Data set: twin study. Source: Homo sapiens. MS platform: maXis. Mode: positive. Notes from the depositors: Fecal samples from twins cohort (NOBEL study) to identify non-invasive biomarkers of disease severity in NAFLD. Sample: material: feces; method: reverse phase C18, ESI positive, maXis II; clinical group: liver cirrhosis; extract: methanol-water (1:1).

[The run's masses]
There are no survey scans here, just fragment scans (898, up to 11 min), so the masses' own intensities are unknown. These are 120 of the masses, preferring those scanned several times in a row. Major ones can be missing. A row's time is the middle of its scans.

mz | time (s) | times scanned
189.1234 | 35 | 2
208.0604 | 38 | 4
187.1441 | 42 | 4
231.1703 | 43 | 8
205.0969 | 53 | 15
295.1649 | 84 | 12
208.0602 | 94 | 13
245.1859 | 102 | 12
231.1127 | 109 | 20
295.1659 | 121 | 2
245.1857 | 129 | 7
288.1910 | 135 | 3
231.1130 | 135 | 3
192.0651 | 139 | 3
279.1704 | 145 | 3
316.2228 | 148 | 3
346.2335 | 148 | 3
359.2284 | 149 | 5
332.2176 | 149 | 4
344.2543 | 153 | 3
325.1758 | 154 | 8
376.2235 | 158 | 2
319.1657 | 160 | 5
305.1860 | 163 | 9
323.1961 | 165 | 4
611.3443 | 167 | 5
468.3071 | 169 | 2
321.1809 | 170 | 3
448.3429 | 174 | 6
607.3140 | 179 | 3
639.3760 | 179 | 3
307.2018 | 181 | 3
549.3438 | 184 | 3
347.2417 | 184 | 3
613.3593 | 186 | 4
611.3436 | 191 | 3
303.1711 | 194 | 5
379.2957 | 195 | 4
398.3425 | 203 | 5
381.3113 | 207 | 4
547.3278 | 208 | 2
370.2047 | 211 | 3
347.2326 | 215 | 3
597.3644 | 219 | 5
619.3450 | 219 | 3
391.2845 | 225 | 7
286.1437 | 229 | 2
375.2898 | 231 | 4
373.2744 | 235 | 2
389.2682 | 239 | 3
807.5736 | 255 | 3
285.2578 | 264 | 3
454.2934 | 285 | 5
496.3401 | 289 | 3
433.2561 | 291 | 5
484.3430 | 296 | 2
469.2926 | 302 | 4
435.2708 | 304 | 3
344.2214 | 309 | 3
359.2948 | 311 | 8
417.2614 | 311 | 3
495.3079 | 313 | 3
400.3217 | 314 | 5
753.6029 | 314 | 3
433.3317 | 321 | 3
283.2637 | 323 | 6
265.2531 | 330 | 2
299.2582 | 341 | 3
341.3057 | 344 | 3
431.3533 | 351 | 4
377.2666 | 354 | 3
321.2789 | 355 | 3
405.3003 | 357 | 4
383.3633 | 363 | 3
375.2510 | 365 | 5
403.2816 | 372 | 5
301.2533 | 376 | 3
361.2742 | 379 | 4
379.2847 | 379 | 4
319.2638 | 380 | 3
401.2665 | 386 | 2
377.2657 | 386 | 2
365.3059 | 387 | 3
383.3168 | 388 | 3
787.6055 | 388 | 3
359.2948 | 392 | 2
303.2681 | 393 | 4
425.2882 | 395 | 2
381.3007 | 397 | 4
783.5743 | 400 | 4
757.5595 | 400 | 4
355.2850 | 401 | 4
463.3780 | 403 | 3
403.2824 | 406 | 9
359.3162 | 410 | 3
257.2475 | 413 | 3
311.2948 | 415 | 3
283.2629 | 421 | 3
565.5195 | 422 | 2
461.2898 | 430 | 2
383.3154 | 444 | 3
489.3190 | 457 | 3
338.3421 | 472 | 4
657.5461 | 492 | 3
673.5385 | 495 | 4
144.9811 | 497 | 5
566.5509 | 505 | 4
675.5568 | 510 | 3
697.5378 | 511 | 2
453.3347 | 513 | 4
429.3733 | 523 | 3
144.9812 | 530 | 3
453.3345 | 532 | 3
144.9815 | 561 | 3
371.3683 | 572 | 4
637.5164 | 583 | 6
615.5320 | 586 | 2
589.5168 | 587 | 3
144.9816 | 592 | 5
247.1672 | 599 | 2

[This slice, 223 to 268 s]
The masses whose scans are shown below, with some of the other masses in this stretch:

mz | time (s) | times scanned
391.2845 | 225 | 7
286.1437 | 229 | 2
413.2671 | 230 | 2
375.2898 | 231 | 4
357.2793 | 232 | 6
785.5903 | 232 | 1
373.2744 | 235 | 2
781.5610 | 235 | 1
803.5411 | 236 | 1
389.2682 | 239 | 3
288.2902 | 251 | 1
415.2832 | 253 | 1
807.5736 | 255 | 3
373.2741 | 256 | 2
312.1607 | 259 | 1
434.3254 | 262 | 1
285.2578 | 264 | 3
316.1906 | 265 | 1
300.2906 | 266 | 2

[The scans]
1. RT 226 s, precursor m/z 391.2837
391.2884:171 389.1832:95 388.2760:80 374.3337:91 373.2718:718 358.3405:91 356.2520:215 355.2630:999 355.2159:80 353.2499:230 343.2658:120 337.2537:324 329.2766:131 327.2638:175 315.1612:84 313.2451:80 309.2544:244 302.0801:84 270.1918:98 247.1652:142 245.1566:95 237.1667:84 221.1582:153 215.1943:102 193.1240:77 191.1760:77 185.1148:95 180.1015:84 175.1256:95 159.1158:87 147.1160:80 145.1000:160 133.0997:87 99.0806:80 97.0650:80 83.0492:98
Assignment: The ion is C24H39O4+. Estimated probability 1.00. Likely class: Steroids and steroid derivatives.
Peaks:
- m/z 83.0492 C5H7O+
- m/z 97.0650 C6H9O+
- m/z 99.0806 C6H11O+
- m/z 145.1000 C11H13+
- m/z 147.1160 C11H15+
- m/z 159.1158 C12H15+
- m/z 337.2537 C24H33O+ (loss of 3 H2O)
- m/z 355.2630 C24H35O2+ (loss of 2 H2O)
- m/z 373.2718 C24H37O3+ (loss of H2O)

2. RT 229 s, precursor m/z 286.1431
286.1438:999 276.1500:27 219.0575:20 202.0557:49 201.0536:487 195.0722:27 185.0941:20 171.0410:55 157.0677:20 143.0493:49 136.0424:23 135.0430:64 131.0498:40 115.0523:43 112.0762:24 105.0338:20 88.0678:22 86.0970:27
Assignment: The ion is C17H20NO3+. Estimated probability 1.00.
Peaks:
- m/z 86.0970 C5H12N+
- m/z 105.0338 C7H5O+ (loss of C10H15NO2)
- m/z 112.0762 C6H10NO+ (loss of C11H10O2)
- m/z 131.0498 C9H7O+ (loss of C8H13NO2)
- m/z 135.0430 C8H7O2+ (loss of C9H13NO)
- m/z 143.0493 C10H7O+ (loss of C7H13NO2)
- m/z 201.0536 C12H9O3+ (loss of C5H11N)
- m/z 286.1438 C17H20NO3+ (precursor)

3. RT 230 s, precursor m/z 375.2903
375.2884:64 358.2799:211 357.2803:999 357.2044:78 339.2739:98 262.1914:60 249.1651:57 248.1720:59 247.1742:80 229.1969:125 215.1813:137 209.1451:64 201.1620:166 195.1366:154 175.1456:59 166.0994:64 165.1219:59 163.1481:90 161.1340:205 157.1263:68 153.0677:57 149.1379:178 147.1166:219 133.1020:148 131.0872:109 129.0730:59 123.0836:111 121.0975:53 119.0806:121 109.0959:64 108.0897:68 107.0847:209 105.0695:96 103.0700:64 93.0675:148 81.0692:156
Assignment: The ion is C24H39O3+.

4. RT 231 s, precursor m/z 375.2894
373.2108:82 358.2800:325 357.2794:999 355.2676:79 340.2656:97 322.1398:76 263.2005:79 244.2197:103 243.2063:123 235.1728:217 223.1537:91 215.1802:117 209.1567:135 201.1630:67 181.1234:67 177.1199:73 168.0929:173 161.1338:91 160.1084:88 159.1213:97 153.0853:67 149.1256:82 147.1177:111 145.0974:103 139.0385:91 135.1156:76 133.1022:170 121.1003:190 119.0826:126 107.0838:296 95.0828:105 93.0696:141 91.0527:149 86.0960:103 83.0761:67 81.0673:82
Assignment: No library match. No confident formula. Losses from the precursor: H2O to 357.2794. Small ions: 135.1156 C10H15+, 121.1003 C9H13+, 93.0696 C7H9+, 86.0960 C5H12N+.

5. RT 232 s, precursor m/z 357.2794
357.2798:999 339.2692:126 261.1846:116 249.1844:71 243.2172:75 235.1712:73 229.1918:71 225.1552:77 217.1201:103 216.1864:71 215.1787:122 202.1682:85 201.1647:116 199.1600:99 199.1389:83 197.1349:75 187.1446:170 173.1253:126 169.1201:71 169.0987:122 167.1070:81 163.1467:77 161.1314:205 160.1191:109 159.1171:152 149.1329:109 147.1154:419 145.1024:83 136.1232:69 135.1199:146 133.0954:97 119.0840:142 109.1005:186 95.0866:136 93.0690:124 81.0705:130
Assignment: The ion is C24H37O2+.

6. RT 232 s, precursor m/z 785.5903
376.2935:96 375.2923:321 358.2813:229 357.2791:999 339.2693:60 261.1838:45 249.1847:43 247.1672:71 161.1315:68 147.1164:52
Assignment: The ion is C48H81O8+. Estimated probability 1.00.
Peaks:
- m/z 147.1164 C11H15+
- m/z 161.1315 C12H17+
- m/z 247.1672 C16H23O2+
- m/z 249.1847 C16H25O2+
- m/z 261.1838 C17H25O2+
- m/z 339.2693 C24H35O+
- m/z 357.2791 C24H37O2+

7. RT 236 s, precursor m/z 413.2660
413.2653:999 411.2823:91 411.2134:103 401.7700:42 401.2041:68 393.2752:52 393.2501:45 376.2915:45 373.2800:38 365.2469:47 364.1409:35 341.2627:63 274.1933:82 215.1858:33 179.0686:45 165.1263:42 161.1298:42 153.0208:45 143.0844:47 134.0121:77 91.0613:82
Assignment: Ion formula probably C24H38NaO4+. This scan alone may not settle the call.

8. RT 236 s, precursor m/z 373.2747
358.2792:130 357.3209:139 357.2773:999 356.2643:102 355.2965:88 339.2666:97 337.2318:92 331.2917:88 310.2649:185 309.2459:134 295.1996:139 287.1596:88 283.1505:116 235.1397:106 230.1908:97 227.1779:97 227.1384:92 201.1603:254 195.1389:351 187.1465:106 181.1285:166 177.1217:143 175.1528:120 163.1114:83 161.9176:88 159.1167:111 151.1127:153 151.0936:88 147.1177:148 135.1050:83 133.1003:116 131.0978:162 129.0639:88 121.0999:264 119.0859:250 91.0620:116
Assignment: Ion formula probably C24H37O3+.

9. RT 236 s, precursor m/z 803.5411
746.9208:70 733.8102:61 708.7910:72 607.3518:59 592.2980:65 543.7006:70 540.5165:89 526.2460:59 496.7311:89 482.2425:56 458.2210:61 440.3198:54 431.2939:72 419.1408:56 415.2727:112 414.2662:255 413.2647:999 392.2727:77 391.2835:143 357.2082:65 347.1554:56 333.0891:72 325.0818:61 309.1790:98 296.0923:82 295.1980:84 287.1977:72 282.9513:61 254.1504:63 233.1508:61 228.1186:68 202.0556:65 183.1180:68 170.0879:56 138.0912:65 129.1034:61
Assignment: The ion is C48H76NaO8+. Estimated probability 0.96.
Peaks:
- m/z 233.1508 C13H22NaO2+
- m/z 287.1977 C17H28NaO2+
- m/z 391.2835 C24H39O4+
- m/z 413.2647 C24H38NaO4+
- m/z 431.2939 C30H39O2+

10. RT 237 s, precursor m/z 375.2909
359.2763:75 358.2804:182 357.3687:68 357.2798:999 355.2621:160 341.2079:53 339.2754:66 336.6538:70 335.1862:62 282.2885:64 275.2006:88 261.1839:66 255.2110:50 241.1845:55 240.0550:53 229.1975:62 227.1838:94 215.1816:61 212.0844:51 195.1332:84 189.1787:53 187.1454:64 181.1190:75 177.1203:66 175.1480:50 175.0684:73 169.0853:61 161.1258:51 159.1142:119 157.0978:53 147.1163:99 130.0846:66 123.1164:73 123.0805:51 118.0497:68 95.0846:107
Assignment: Ion formula probably C24H39O3+. Estimated probability 0.86.
Peaks:
- m/z 95.0846 C7H11+
- m/z 123.0805 C8H11O+
- m/z 123.1164 C9H15+
- m/z 147.1163 C11H15+
- m/z 169.0853 C9H13O3+
- m/z 175.1480 C13H19+
- m/z 255.2110 C19H27+ (loss of C5H12O3)
- m/z 261.1839 C17H25O2+ (loss of C7H14O)
- m/z 275.2006 C18H27O2+ (loss of C6H12O)
- m/z 357.2798 C24H37O2+ (loss of H2O)

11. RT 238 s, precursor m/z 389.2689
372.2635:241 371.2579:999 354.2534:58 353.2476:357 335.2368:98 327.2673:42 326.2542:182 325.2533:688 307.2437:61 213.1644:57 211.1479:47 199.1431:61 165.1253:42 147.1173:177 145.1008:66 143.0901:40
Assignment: [M+H]+ of C24H36O4; a weak lead is 3,12-Diketocholanic acid, CC(CCC(=O)O)C1CCC2C3CCC4CC(=O)CCC4(C)C3CC(=O)C12C or something close to it. Estimated probability 0.51.
Peaks:
- m/z 145.1008 C11H13+
- m/z 147.1173 C11H15+
- m/z 211.1479 C16H19+ (loss of C8H18O4)
- m/z 213.1644 C16H21+ (loss of C8H16O4)
- m/z 325.2533 C23H33O+ (loss of CH2O2 + H2O)
- m/z 327.2673 C23H35O+ (loss of CH2O3)
- m/z 335.2368 C24H31O+ (loss of 3 H2O)
- m/z 353.2476 C24H33O2+ (loss of 2 H2O)
- m/z 371.2579 C24H35O3+ (loss of H2O)
Chance of each structure for C24H36O4 [M+H]+:
- 3,12-Diketocholanic acid, CC(CCC(=O)O)C1CCC2C3CCC4CC(=O)CCC4(C)C3CC(=O)C12C, p=0.32
- 7,12-Dioxo-5beta-cholan-24-oic acid, CC(CCC(=O)O)C1CCC2C3C(=O)CC4CCCCC4(C)C3CC(=O)C12C, p=0.05
- none of these, p=0.63

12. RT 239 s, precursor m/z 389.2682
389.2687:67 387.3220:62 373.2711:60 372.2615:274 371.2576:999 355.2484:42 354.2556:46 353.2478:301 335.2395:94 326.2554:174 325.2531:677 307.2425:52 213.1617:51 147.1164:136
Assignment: [M+H]+ of C24H36O4; a weak lead is 3,12-Diketocholanic acid, CC(CCC(=O)O)C1CCC2C3CCC4CC(=O)CCC4(C)C3CC(=O)C12C or something close to it. Estimated probability 0.51.
Peaks:
- m/z 147.1164 C11H15+
- m/z 307.2425 C23H31+
- m/z 325.2531 C23H33O+ (loss of CH2O2 + H2O)
- m/z 353.2478 C24H33O2+ (loss of 2 H2O)
- m/z 371.2576 C24H35O3+ (loss of H2O)
- m/z 389.2687 C24H37O4+ (precursor)
Chance of each structure for C24H36O4 [M+H]+:
- 3,12-Diketocholanic acid, CC(CCC(=O)O)C1CCC2C3CCC4CC(=O)CCC4(C)C3CC(=O)C12C, p=0.32
- 7,12-Dioxo-5beta-cholan-24-oic acid, CC(CCC(=O)O)C1CCC2C3C(=O)CC4CCCCC4(C)C3CC(=O)C12C, p=0.05
- none of these, p=0.63

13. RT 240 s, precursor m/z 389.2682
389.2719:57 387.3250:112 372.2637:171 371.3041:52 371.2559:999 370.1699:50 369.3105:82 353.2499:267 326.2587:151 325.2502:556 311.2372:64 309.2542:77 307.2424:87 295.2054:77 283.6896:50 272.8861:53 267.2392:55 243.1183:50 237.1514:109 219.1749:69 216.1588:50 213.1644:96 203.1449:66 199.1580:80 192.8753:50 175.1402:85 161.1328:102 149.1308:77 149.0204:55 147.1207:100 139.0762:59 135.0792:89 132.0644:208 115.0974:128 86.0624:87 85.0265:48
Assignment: The ion is C24H37O4+. Estimated probability 0.99.
Peaks:
- m/z 135.0792 C9H11O+
- m/z 161.1328 C12H17+
- m/z 213.1644 C16H21+ (loss of C8H16O4)
- m/z 219.1749 C15H23O+ (loss of C9H14O3)
- m/z 295.2054 C21H27O+
- m/z 307.2424 C23H31+
- m/z 311.2372 C22H31O+ (loss of C2H6O3)
- m/z 325.2502 C23H33O+ (loss of CH2O2 + H2O)
- m/z 326.2587 C23H34O+•
- m/z 371.2559 C24H35O3+ (loss of H2O)
- m/z 372.2637 C24H36O3+•
- m/z 389.2719 C24H37O4+ (precursor)
Chance of each structure for C24H36O4 [M+H]+:
- 3,12-Diketocholanic acid, CC(CCC(=O)O)C1CCC2C3CCC4CC(=O)CCC4(C)C3CC(=O)C12C, p=0.16
- 7,12-Dioxo-5beta-cholan-24-oic acid, CC(CCC(=O)O)C1CCC2C3C(=O)CC4CCCCC4(C)C3CC(=O)C12C, p=0.06
- none of these, p=0.78

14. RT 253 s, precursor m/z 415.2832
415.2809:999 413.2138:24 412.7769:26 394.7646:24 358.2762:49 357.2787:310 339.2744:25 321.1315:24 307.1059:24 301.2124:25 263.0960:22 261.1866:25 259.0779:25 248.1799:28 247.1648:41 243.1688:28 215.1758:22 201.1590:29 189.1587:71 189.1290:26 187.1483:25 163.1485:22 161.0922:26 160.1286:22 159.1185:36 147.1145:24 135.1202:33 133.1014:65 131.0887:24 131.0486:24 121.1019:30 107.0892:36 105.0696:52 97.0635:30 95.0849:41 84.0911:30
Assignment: [M+Na]+ of C24H40O4; a weak lead is ChenoDeoxyCholic acid, CC(CCC(=O)O)C1CCC2C3C(O)CC4CC(O)CCC4(C)C3CCC12C or something close to it. This scan alone may not settle the call. Estimated probability 0.50.
Peaks:
- m/z 95.0849 C7H11+
- m/z 105.0696 C8H9+
- m/z 131.0486 C9H7O+
- m/z 133.1014 C10H13+
- m/z 163.1485 C12H19+
- m/z 187.1483 C14H19+
- m/z 247.1648 C14H24NaO2+ (loss of C10H16O2)
- m/z 301.2124 C18H30NaO2+ (loss of C6H10O2)
- m/z 357.2787 C24H37O2+

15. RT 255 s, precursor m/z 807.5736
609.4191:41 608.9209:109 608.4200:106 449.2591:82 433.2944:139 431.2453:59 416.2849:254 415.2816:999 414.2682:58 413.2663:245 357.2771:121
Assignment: Elutes with scan 14, and together they fit one molecule, C24H40O4, as [M+Na]+ there and [2M+Na]+ here. So this ion is probably C48H80NaO8+.
Peaks:
- m/z 433.2944 C26H41O5+

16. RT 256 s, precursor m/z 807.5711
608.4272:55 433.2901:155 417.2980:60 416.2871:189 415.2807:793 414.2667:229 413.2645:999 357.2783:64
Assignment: Appears at about the same time as scan 14, and together they fit one molecule, C24H40O4, as [M+Na]+ there and [2M+Na]+ here. So this ion is probably C48H80NaO8+.
Peaks:
- m/z 357.2783 C24H37O2+
- m/z 413.2645 C24H38NaO4+
- m/z 416.2871 C24H41NaO4+•

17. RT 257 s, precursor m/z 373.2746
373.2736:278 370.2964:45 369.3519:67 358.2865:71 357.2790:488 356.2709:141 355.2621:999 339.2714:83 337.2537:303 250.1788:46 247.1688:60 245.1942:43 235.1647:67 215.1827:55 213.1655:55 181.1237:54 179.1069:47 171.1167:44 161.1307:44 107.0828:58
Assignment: Likely formula C24H36O3 ([M+H]+, ion C24H37O3+). Estimated probability 0.81.
Peaks:
- m/z 171.1167 C13H15+
- m/z 179.1069 C11H15O2+ (loss of C13H22O)
- m/z 247.1688 C16H23O2+ (loss of C8H14O)
- m/z 337.2537 C24H33O+ (loss of 2 H2O)
- m/z 355.2621 C24H35O2+ (loss of H2O)
- m/z 356.2709 C24H36O2+•
- m/z 373.2736 C24H37O3+ (precursor)

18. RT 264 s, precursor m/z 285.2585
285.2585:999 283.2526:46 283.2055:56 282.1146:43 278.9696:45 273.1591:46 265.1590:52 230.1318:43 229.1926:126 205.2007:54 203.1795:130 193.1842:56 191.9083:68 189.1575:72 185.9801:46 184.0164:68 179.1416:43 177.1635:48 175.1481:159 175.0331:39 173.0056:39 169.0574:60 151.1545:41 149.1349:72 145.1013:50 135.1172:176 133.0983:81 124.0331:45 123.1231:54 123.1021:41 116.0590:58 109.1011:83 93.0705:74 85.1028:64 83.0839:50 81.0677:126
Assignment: Ion formula probably C21H33+. This scan alone may not settle the call.

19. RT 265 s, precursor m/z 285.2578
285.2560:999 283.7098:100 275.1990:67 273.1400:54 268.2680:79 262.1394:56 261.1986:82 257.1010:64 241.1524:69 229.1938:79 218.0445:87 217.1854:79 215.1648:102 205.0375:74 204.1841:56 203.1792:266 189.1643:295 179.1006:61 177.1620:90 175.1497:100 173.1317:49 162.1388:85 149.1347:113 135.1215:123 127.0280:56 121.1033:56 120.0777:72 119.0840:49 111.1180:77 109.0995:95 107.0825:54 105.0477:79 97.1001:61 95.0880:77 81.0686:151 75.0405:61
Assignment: Ion formula probably C21H33+.

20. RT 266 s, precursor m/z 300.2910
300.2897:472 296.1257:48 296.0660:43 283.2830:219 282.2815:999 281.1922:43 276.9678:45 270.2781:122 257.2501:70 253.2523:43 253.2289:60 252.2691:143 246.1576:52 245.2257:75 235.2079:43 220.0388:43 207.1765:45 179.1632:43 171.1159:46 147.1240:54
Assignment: Likely formula C18H37NO2 ([M+H]+, ion C18H38NO2+).

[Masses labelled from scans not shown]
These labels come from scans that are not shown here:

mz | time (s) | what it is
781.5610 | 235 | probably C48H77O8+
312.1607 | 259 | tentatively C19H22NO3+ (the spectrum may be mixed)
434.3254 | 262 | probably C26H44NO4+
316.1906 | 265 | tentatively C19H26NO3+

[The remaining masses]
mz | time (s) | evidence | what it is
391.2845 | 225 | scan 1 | C24H39O4+
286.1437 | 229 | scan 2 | C17H20NO3+
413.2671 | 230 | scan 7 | tentatively C24H38NaO4+
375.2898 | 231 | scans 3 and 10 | probably C24H39O3+
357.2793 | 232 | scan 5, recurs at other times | probably C24H37O2+ (perhaps background, or a peak's tail)
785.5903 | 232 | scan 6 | C48H81O8+
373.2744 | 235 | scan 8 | tentatively C24H37O3+
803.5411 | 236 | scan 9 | C48H76NaO8+
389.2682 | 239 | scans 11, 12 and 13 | tentatively 3,12-Diketocholanic acid or an isomer, C24H36O4 [M+H]+
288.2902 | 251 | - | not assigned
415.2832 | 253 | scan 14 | tentatively ChenoDeoxyCholic acid or an isomer, C24H40O4 [M+Na]+
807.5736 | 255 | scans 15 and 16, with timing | probably [2M+Na]+ of the molecule that gives 415.2832 (tentatively ChenoDeoxyCholic acid or an isomer)
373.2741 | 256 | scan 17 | probably C24H36O3 [M+H]+
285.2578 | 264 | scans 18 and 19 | tentatively C21H33+
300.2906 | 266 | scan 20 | probably C18H37NO2 [M+H]+

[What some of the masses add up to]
- At 253 s, 2 masses probably come from one molecule, tentatively ChenoDeoxyCholic acid or an isomer (C24H40O4): 415.2832 [M+Na]+ and 807.5736 [2M+Na]+.